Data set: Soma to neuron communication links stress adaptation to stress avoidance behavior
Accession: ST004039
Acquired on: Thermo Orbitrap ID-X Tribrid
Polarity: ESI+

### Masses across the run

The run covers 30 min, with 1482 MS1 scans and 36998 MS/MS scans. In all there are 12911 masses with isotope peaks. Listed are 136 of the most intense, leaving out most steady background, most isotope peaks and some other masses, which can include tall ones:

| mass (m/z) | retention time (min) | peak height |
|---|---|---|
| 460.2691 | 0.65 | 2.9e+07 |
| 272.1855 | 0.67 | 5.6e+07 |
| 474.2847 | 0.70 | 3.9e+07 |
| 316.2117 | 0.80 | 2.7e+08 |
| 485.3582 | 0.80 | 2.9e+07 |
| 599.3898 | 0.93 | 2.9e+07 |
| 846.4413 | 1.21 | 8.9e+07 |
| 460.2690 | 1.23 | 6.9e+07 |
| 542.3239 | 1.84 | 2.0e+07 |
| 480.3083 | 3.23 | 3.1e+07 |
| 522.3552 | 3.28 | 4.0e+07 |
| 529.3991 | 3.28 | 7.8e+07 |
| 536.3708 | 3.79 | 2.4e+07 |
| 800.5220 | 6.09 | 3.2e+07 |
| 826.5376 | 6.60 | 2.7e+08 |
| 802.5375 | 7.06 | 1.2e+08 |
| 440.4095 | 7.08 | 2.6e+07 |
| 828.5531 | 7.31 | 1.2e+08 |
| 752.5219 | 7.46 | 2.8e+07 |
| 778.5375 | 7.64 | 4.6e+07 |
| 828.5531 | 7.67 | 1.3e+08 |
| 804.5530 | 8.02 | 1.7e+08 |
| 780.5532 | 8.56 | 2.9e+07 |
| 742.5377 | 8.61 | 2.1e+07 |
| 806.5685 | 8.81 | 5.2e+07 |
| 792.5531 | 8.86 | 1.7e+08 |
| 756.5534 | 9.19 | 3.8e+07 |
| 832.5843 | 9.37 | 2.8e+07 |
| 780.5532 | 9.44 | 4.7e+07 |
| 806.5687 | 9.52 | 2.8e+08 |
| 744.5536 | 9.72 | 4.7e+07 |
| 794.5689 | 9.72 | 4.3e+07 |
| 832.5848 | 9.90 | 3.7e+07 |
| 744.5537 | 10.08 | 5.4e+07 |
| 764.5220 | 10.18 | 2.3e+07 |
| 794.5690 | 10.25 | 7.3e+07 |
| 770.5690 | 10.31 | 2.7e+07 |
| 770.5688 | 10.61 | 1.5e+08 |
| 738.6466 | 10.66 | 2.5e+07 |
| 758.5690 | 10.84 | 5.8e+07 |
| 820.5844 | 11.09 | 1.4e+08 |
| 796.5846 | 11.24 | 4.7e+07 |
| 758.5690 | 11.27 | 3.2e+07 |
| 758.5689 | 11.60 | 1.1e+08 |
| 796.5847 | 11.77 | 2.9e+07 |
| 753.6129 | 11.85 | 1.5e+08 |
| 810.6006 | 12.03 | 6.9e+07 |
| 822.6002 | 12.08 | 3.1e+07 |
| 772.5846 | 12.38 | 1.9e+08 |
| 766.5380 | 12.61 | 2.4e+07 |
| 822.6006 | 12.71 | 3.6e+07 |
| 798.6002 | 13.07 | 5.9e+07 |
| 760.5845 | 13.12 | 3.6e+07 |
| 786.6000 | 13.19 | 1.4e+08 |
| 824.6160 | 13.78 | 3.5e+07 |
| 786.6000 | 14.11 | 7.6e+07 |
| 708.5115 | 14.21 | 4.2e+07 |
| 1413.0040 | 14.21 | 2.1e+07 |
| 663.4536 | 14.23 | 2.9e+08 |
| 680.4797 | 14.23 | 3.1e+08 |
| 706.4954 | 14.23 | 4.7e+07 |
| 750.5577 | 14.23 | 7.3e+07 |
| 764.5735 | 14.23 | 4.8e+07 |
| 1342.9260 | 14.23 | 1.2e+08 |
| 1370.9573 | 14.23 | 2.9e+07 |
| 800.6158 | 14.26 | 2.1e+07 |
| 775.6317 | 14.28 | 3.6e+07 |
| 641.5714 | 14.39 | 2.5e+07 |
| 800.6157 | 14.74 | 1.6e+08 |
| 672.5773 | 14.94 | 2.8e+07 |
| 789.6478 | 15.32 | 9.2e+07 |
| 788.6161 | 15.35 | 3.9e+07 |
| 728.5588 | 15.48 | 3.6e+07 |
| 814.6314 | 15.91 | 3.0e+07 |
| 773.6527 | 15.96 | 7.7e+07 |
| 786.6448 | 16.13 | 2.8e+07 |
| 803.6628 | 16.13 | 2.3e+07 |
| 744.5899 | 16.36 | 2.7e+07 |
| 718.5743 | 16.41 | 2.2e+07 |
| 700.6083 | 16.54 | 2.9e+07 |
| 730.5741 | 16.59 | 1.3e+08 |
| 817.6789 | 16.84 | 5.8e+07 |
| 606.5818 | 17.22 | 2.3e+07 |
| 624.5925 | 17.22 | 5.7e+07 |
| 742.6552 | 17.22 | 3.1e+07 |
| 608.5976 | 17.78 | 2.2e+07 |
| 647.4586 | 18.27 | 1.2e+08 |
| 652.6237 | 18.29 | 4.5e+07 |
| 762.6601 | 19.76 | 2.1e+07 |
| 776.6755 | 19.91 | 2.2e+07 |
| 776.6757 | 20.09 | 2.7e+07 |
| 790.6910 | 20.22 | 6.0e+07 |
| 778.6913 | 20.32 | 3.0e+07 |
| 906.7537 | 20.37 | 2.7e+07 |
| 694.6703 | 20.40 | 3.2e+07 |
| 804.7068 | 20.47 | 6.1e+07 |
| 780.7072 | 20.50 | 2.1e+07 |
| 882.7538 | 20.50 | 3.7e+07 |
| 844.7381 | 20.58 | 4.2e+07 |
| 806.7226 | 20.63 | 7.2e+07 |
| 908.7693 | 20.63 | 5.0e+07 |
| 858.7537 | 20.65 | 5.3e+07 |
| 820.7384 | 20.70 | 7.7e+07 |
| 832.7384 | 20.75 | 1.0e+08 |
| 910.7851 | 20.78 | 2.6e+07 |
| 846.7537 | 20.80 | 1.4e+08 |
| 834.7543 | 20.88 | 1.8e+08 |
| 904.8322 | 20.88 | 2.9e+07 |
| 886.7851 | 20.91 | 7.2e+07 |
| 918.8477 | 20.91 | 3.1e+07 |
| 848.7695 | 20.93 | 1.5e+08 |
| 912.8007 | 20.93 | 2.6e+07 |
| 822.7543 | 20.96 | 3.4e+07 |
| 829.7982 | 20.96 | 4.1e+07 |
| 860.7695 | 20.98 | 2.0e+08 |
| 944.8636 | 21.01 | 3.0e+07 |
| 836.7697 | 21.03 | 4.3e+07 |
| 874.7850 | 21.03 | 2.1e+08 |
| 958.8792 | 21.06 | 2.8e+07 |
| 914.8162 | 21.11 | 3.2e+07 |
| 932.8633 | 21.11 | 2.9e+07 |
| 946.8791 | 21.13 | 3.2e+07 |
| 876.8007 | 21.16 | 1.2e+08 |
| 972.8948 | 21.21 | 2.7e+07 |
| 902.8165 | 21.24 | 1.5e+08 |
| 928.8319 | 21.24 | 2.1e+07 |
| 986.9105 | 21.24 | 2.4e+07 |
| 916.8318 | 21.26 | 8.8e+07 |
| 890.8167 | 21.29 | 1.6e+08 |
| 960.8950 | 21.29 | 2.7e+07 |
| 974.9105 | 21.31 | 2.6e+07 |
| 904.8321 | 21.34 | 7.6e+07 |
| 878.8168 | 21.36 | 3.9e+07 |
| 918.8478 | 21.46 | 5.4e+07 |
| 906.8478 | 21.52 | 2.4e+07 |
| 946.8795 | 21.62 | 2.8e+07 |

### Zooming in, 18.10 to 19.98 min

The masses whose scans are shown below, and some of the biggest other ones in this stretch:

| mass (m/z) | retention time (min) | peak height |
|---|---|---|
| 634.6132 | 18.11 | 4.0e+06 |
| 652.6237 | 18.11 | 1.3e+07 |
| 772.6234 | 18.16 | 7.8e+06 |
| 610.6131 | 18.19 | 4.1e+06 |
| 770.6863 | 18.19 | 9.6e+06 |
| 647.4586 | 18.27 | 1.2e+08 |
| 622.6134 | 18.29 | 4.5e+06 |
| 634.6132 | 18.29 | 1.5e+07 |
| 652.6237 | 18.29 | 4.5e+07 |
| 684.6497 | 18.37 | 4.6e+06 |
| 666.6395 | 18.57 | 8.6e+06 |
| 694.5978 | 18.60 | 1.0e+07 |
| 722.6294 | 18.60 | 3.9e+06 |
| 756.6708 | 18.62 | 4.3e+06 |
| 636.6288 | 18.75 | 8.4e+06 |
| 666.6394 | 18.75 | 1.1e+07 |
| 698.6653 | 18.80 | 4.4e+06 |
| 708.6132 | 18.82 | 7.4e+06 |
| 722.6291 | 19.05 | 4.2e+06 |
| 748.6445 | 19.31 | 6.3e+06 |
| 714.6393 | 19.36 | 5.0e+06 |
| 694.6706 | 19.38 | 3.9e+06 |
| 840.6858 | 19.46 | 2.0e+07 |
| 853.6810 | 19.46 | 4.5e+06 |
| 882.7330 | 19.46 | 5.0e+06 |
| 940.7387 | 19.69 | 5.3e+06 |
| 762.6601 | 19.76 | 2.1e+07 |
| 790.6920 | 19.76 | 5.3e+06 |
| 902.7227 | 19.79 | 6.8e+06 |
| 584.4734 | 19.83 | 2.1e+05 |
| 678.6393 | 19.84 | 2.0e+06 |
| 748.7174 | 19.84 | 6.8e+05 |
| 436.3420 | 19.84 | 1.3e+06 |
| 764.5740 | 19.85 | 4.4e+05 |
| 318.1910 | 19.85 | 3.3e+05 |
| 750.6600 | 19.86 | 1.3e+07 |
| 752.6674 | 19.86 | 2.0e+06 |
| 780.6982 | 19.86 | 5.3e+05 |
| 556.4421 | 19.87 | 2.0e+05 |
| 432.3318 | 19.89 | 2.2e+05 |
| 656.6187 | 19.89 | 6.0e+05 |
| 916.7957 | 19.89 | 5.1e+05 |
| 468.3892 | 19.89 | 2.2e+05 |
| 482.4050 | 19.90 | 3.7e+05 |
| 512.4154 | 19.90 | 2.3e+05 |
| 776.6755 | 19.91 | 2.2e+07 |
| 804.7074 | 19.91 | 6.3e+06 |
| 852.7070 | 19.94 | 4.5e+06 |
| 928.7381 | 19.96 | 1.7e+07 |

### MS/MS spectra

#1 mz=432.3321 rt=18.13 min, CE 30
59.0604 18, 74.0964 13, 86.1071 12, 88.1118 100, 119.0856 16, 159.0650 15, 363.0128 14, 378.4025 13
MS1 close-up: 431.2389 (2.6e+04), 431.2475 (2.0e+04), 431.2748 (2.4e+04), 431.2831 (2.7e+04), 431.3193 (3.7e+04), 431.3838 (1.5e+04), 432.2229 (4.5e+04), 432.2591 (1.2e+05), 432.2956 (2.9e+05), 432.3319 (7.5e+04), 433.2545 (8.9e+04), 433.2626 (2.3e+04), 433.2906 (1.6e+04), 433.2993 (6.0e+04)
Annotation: The ion is C23H46NO6+. This scan alone may not settle the call. The spectrum may be mixed.
Fragment ions: 159.0650 C7H11O4+ | 119.0856 C9H11+

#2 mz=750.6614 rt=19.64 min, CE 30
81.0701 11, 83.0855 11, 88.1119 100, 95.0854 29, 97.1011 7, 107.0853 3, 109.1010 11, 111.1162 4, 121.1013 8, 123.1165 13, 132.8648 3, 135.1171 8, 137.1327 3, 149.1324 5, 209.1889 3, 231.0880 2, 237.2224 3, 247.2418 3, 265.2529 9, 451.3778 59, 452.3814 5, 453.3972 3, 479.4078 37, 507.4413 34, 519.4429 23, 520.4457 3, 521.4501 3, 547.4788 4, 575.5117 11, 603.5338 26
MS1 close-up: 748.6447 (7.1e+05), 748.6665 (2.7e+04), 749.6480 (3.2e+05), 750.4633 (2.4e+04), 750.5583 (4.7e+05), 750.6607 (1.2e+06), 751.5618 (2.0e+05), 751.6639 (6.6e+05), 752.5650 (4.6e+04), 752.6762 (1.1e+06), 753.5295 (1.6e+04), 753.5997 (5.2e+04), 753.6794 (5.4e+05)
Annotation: The ion is C46H88NO6+. Class: Glycerolipids.
Fragment ions: 603.5338 C39H71O4+ loss of C7H17NO2 | 507.4413 C32H59O4+ | 479.4078 C30H55O4+ | 451.3778 C28H51O4+ | 265.2529 C18H33O+ | 149.1324 C11H17+ | 135.1171 C10H15+ | 123.1165 C9H15+ | 121.1013 C9H13+ | 109.1010 C8H13+ | 97.1011 C7H13+ | 95.0854 C7H11+ | 83.0855 C6H11+ | 81.0701 C6H9+

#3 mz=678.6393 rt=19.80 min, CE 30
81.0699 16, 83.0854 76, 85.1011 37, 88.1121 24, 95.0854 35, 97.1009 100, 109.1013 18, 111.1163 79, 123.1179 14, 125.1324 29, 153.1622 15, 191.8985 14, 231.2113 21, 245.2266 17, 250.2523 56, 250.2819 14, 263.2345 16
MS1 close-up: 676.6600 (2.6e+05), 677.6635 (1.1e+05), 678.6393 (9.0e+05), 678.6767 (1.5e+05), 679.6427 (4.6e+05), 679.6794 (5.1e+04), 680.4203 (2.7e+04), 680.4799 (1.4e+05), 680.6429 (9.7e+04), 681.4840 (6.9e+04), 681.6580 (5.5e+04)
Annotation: Ion formula probably C43H84NO4+.
Fragment ions: 250.2523 C17H32N+ | 245.2266 C18H29+ | 231.2113 C17H27+ | 125.1324 C9H17+ | 111.1163 C8H15+ | 109.1013 C8H13+ | 97.1009 C7H13+ | 95.0854 C7H11+ | 88.1121 C5H14N+ | 85.1011 C6H13+ | 83.0854 C6H11+ | 81.0699 C6H9+

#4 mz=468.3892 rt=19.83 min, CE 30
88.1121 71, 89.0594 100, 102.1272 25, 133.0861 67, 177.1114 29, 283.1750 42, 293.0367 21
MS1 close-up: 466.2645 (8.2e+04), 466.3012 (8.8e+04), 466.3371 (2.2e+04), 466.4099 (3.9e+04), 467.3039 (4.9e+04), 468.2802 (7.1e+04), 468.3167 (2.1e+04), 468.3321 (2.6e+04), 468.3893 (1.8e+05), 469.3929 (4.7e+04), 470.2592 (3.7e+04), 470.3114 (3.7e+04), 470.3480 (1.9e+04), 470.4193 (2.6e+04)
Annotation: Ion formula probably C24H54NO7+. Class: Organooxygen compounds.
Fragment ions: 283.1750 C12H27O7+ loss of C12H27N

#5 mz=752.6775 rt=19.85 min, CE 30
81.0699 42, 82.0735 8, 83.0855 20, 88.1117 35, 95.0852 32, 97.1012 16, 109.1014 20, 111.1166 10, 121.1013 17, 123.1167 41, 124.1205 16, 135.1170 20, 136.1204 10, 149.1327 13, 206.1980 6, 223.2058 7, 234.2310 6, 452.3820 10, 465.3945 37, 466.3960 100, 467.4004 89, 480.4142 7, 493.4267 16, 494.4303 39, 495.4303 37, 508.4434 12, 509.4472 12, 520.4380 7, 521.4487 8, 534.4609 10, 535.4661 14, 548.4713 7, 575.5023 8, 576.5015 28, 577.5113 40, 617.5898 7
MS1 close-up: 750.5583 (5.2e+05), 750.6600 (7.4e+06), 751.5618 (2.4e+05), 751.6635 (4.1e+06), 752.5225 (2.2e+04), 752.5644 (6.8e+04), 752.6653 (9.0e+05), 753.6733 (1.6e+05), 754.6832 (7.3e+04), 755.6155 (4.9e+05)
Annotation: Ion formula probably C46H90NO6+. This scan alone may not settle the call.

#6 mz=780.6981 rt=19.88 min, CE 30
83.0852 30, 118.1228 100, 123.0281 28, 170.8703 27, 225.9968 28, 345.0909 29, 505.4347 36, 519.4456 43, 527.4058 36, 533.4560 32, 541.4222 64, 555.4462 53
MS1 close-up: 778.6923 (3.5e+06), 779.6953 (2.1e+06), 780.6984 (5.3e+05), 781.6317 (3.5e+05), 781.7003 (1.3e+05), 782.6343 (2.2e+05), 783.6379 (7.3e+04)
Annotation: Ion formula probably C48H92NO6+. What was isolated is the M+2 isotope of that ion.

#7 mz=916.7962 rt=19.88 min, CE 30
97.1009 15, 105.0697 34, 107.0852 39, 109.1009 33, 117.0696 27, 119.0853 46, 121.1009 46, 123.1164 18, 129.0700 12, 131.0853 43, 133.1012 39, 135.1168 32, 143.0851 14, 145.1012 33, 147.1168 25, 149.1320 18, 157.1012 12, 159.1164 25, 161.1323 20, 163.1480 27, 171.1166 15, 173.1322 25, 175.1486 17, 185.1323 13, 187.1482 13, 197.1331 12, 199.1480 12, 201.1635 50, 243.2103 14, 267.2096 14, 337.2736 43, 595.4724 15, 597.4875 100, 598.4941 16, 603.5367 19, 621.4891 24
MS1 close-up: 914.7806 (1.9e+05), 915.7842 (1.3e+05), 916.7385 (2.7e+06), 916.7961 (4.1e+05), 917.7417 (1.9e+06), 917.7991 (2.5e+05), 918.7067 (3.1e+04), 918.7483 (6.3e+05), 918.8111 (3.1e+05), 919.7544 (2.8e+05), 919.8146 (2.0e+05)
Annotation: Ion formula probably C57H106NO7+. The spectrum may be mixed.
Fragment ions: 598.4941 C39H66O4+• | 337.2736 C21H37O3+ | 267.2096 C20H27+ | 243.2103 C18H27+ | 201.1635 C15H21+ | 199.1480 C15H19+ | 197.1331 C15H17+ | 187.1482 C14H19+ | 185.1323 C14H17+ | 175.1486 C13H19+ | 173.1322 C13H17+ | 171.1166 C13H15+ | 163.1480 C12H19+ | 161.1323 C12H17+ | 159.1164 C12H15+ | 157.1012 C12H13+ | 149.1320 C11H17+ | 147.1168 C11H15+ | 145.1012 C11H13+ | 143.0851 C11H11+ | 135.1168 C10H15+ | 133.1012 C10H13+ | 131.0853 C10H11+ | 129.0700 C10H9+ | 123.1164 C9H15+ | 121.1009 C9H13+ | 119.0853 C9H11+ | 117.0696 C9H9+ | 109.1009 C8H13+ | 107.0852 C8H11+ | 105.0697 C8H9+ | 97.1009 C7H13+

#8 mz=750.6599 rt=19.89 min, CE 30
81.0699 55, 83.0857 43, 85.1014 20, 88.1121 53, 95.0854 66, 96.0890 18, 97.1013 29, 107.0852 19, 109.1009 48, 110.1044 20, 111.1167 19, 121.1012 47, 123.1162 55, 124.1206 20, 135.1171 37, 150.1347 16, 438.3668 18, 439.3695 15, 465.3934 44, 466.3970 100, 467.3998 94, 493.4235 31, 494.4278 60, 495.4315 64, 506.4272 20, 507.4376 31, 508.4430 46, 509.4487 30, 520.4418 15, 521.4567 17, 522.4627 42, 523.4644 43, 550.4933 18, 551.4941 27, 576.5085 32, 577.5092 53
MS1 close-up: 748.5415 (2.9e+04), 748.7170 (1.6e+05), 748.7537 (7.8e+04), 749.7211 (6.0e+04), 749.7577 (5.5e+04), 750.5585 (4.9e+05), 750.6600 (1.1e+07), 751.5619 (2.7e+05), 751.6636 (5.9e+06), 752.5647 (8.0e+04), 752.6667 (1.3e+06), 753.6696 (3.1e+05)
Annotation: The ion is C46H88NO6+. Class: Glycerolipids.
Fragment ions: 576.5085 C37H68O4+• | 521.4567 C33H61O4+ | 493.4235 C31H57O4+ | 465.3934 C29H53O4+ | 135.1171 C10H15+ | 123.1162 C9H15+ | 121.1012 C9H13+ | 111.1167 C8H15+ | 109.1009 C8H13+ | 107.0852 C8H11+ | 97.1013 C7H13+ | 95.0854 C7H11+ | 85.1014 C6H13+ | 83.0857 C6H11+ | 81.0699 C6H9+

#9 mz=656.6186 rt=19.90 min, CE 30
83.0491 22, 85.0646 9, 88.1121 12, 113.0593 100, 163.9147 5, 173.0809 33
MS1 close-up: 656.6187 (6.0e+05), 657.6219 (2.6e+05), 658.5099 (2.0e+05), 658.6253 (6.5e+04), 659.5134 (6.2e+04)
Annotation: Ion formula probably C40H82NO5+. This scan alone may not settle the call.
Fragment ions: 173.0809 C8H13O4+ | 113.0593 C6H9O2+ | 88.1121 C5H14N+ | 85.0646 C5H9O+ | 83.0491 C5H7O+

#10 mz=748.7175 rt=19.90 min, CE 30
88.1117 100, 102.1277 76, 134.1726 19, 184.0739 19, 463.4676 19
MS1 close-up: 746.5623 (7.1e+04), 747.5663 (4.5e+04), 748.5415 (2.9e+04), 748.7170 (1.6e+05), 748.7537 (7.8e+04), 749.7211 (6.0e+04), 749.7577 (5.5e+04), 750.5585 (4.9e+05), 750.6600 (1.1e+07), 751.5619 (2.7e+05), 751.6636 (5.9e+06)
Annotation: By mass alone: 102.1277 C6H16N+, 88.1117 C5H14N+. Formula: undetermined. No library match.

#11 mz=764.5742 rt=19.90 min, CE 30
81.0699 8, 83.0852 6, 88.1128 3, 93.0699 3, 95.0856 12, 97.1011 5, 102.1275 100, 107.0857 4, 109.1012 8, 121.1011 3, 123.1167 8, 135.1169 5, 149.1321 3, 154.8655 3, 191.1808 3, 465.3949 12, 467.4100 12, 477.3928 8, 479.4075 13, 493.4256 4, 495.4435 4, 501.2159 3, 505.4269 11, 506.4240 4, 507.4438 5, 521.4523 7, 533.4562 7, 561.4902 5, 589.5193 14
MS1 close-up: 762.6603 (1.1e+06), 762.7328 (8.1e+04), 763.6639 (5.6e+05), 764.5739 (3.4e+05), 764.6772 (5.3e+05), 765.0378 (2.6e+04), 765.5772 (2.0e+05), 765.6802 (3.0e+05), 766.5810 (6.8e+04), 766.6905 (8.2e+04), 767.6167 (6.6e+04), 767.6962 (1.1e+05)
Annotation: By mass alone: 123.1167 C9H15+, 109.1012 C8H13+, 102.1275 C6H16N+, 97.1011 C7H13+, 95.0856 C7H11+, 83.0852 C6H11+, 81.0699 C6H9+. Formula: undetermined. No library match. The spectrum may be mixed.

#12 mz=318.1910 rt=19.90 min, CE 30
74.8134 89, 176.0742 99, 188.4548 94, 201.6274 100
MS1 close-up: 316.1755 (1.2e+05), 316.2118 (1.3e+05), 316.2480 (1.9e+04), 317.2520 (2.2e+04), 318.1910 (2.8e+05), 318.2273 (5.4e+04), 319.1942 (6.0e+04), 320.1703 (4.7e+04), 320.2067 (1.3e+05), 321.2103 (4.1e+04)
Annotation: Ion formula probably C15H28NO6+. This scan alone may not settle the call. Some main peaks are unassigned, so the spectrum may be mixed.

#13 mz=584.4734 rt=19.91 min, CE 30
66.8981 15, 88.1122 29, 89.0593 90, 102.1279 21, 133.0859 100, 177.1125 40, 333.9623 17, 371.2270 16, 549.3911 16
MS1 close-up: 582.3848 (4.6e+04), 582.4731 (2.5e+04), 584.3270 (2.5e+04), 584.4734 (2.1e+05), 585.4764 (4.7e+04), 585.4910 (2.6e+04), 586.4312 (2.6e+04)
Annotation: The ion is C30H66NO9+. Class: Organooxygen compounds.
Fragment ions: 371.2270 C16H35O9+ | 177.1125 C8H17O4+ | 133.0859 C6H13O3+ | 89.0593 C4H9O2+

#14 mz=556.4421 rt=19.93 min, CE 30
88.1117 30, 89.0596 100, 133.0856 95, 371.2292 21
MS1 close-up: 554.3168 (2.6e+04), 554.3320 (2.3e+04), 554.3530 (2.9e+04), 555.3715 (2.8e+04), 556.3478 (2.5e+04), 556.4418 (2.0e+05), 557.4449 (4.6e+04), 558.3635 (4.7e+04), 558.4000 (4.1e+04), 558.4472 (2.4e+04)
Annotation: The ion is C28H62NO9+. Class: Organooxygen compounds.
Fragment ions: 133.0856 C6H13O3+ | 89.0596 C4H9O2+

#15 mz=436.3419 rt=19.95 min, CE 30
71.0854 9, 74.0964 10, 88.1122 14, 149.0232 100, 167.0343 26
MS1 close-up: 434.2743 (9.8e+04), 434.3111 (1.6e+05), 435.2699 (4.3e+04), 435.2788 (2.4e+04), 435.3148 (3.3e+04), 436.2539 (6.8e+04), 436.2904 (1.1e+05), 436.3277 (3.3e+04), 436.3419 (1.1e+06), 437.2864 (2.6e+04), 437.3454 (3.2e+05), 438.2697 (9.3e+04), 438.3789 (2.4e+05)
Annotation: C26H46NO4+; most likely C26H42O4 as [M+NH4]+. No structure assigned. Class: Benzene and substituted derivatives.
Fragment ions: 167.0343 C8H7O4+ | 149.0232 C8H5O3+ | 71.0854 C5H11+

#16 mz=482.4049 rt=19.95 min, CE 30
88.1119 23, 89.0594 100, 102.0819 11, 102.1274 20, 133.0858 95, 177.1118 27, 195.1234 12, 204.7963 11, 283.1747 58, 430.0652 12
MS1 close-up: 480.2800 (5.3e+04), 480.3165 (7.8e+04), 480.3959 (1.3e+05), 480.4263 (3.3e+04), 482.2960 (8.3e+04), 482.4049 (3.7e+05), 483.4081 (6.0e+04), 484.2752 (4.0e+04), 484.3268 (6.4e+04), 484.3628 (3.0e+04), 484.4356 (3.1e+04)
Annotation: The ion is C25H56NO7+. Class: Organooxygen compounds.
Fragment ions: 283.1747 C12H27O7+ loss of C13H29N

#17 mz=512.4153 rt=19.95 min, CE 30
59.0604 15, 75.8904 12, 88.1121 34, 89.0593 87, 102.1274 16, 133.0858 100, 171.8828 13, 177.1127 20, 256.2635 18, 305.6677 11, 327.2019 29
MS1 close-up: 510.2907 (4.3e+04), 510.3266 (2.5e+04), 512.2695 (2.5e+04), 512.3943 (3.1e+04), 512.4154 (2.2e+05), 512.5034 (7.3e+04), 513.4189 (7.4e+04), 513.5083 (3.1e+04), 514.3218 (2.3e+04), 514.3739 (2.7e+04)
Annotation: The ion is C26H58NO8+. Class: Organooxygen compounds.
Fragment ions: 256.2635 C16H34NO+ | 177.1127 C8H17O4+ | 133.0858 C6H13O3+ | 89.0593 C4H9O2+

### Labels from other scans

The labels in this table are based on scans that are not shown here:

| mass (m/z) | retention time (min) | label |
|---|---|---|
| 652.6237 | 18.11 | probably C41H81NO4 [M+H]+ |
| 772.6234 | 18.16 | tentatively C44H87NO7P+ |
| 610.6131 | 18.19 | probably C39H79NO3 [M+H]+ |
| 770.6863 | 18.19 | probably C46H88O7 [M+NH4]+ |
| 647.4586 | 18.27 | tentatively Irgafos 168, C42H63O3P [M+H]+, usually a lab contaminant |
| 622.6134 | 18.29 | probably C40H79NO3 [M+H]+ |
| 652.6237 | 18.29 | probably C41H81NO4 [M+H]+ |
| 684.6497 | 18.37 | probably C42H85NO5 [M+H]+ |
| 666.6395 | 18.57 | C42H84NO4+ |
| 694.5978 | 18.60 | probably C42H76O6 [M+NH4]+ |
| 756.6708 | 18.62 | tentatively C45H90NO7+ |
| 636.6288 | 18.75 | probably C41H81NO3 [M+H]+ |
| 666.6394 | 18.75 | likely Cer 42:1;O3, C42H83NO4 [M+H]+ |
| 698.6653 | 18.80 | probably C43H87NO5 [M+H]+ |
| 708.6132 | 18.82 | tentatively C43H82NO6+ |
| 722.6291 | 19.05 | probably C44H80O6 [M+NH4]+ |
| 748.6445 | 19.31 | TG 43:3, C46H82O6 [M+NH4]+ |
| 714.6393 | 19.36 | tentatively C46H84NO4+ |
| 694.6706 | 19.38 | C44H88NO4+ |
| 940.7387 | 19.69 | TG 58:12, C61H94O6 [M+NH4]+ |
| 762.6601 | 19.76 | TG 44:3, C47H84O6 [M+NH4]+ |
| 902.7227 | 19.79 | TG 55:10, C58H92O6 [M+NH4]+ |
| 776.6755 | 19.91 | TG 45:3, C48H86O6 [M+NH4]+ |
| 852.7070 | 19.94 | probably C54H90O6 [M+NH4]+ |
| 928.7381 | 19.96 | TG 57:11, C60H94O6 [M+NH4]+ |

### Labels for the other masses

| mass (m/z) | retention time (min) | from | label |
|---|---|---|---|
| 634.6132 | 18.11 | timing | probably [M+H-H2O]+ of the molecule that gives 652.6237 (C41H81NO4) |
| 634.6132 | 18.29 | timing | probably [M+H-H2O]+ of the molecule that gives 652.6237 (C41H81NO4) |
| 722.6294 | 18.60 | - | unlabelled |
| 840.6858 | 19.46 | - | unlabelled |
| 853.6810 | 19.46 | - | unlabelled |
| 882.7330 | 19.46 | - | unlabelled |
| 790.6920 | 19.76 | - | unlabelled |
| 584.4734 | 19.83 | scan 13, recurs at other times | C30H66NO9+ (perhaps background, or a peak's tail) |
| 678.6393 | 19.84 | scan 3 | tentatively C43H84NO4+ |
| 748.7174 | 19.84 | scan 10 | unlabelled |
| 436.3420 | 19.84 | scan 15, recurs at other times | probably C26H42O4 [M+NH4]+ (perhaps background, or a peak's tail) |
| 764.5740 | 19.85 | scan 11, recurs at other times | unlabelled (perhaps background, or a peak's tail) |
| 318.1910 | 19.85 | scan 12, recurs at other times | tentatively C15H28NO6+ (the spectrum may be mixed) (perhaps background, or a peak's tail) |
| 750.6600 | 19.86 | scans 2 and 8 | C46H88NO6+ |
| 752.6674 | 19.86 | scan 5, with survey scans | probably an isotope peak of 750.6600, and not the ion that its scan alone suggests |
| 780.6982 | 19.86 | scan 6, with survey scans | probably an isotope peak of 779.6951 |
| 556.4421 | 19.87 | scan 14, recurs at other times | C28H62NO9+ (perhaps background, or a peak's tail) |
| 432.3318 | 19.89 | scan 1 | probably C23H46NO6+ (the spectrum may be mixed) |
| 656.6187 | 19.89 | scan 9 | tentatively C40H82NO5+ |
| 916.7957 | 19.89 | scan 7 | tentatively C57H106NO7+ (the spectrum may be mixed) |
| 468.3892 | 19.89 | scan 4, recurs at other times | tentatively C24H54NO7+ (perhaps background, or a peak's tail) |
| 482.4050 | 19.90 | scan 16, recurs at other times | C25H56NO7+ (perhaps background, or a peak's tail) |
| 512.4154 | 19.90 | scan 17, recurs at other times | C26H58NO8+ (perhaps background, or a peak's tail) |
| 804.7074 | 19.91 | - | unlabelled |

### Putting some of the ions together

- At 18.11 min, 2 masses probably come from one molecule, C41H81NO4: 652.6237 [M+H]+ and 634.6132 [M+H-H2O]+.
- At 18.29 min, 2 masses probably come from one molecule, C41H81NO4: 652.6237 [M+H]+ and 634.6132 [M+H-H2O]+.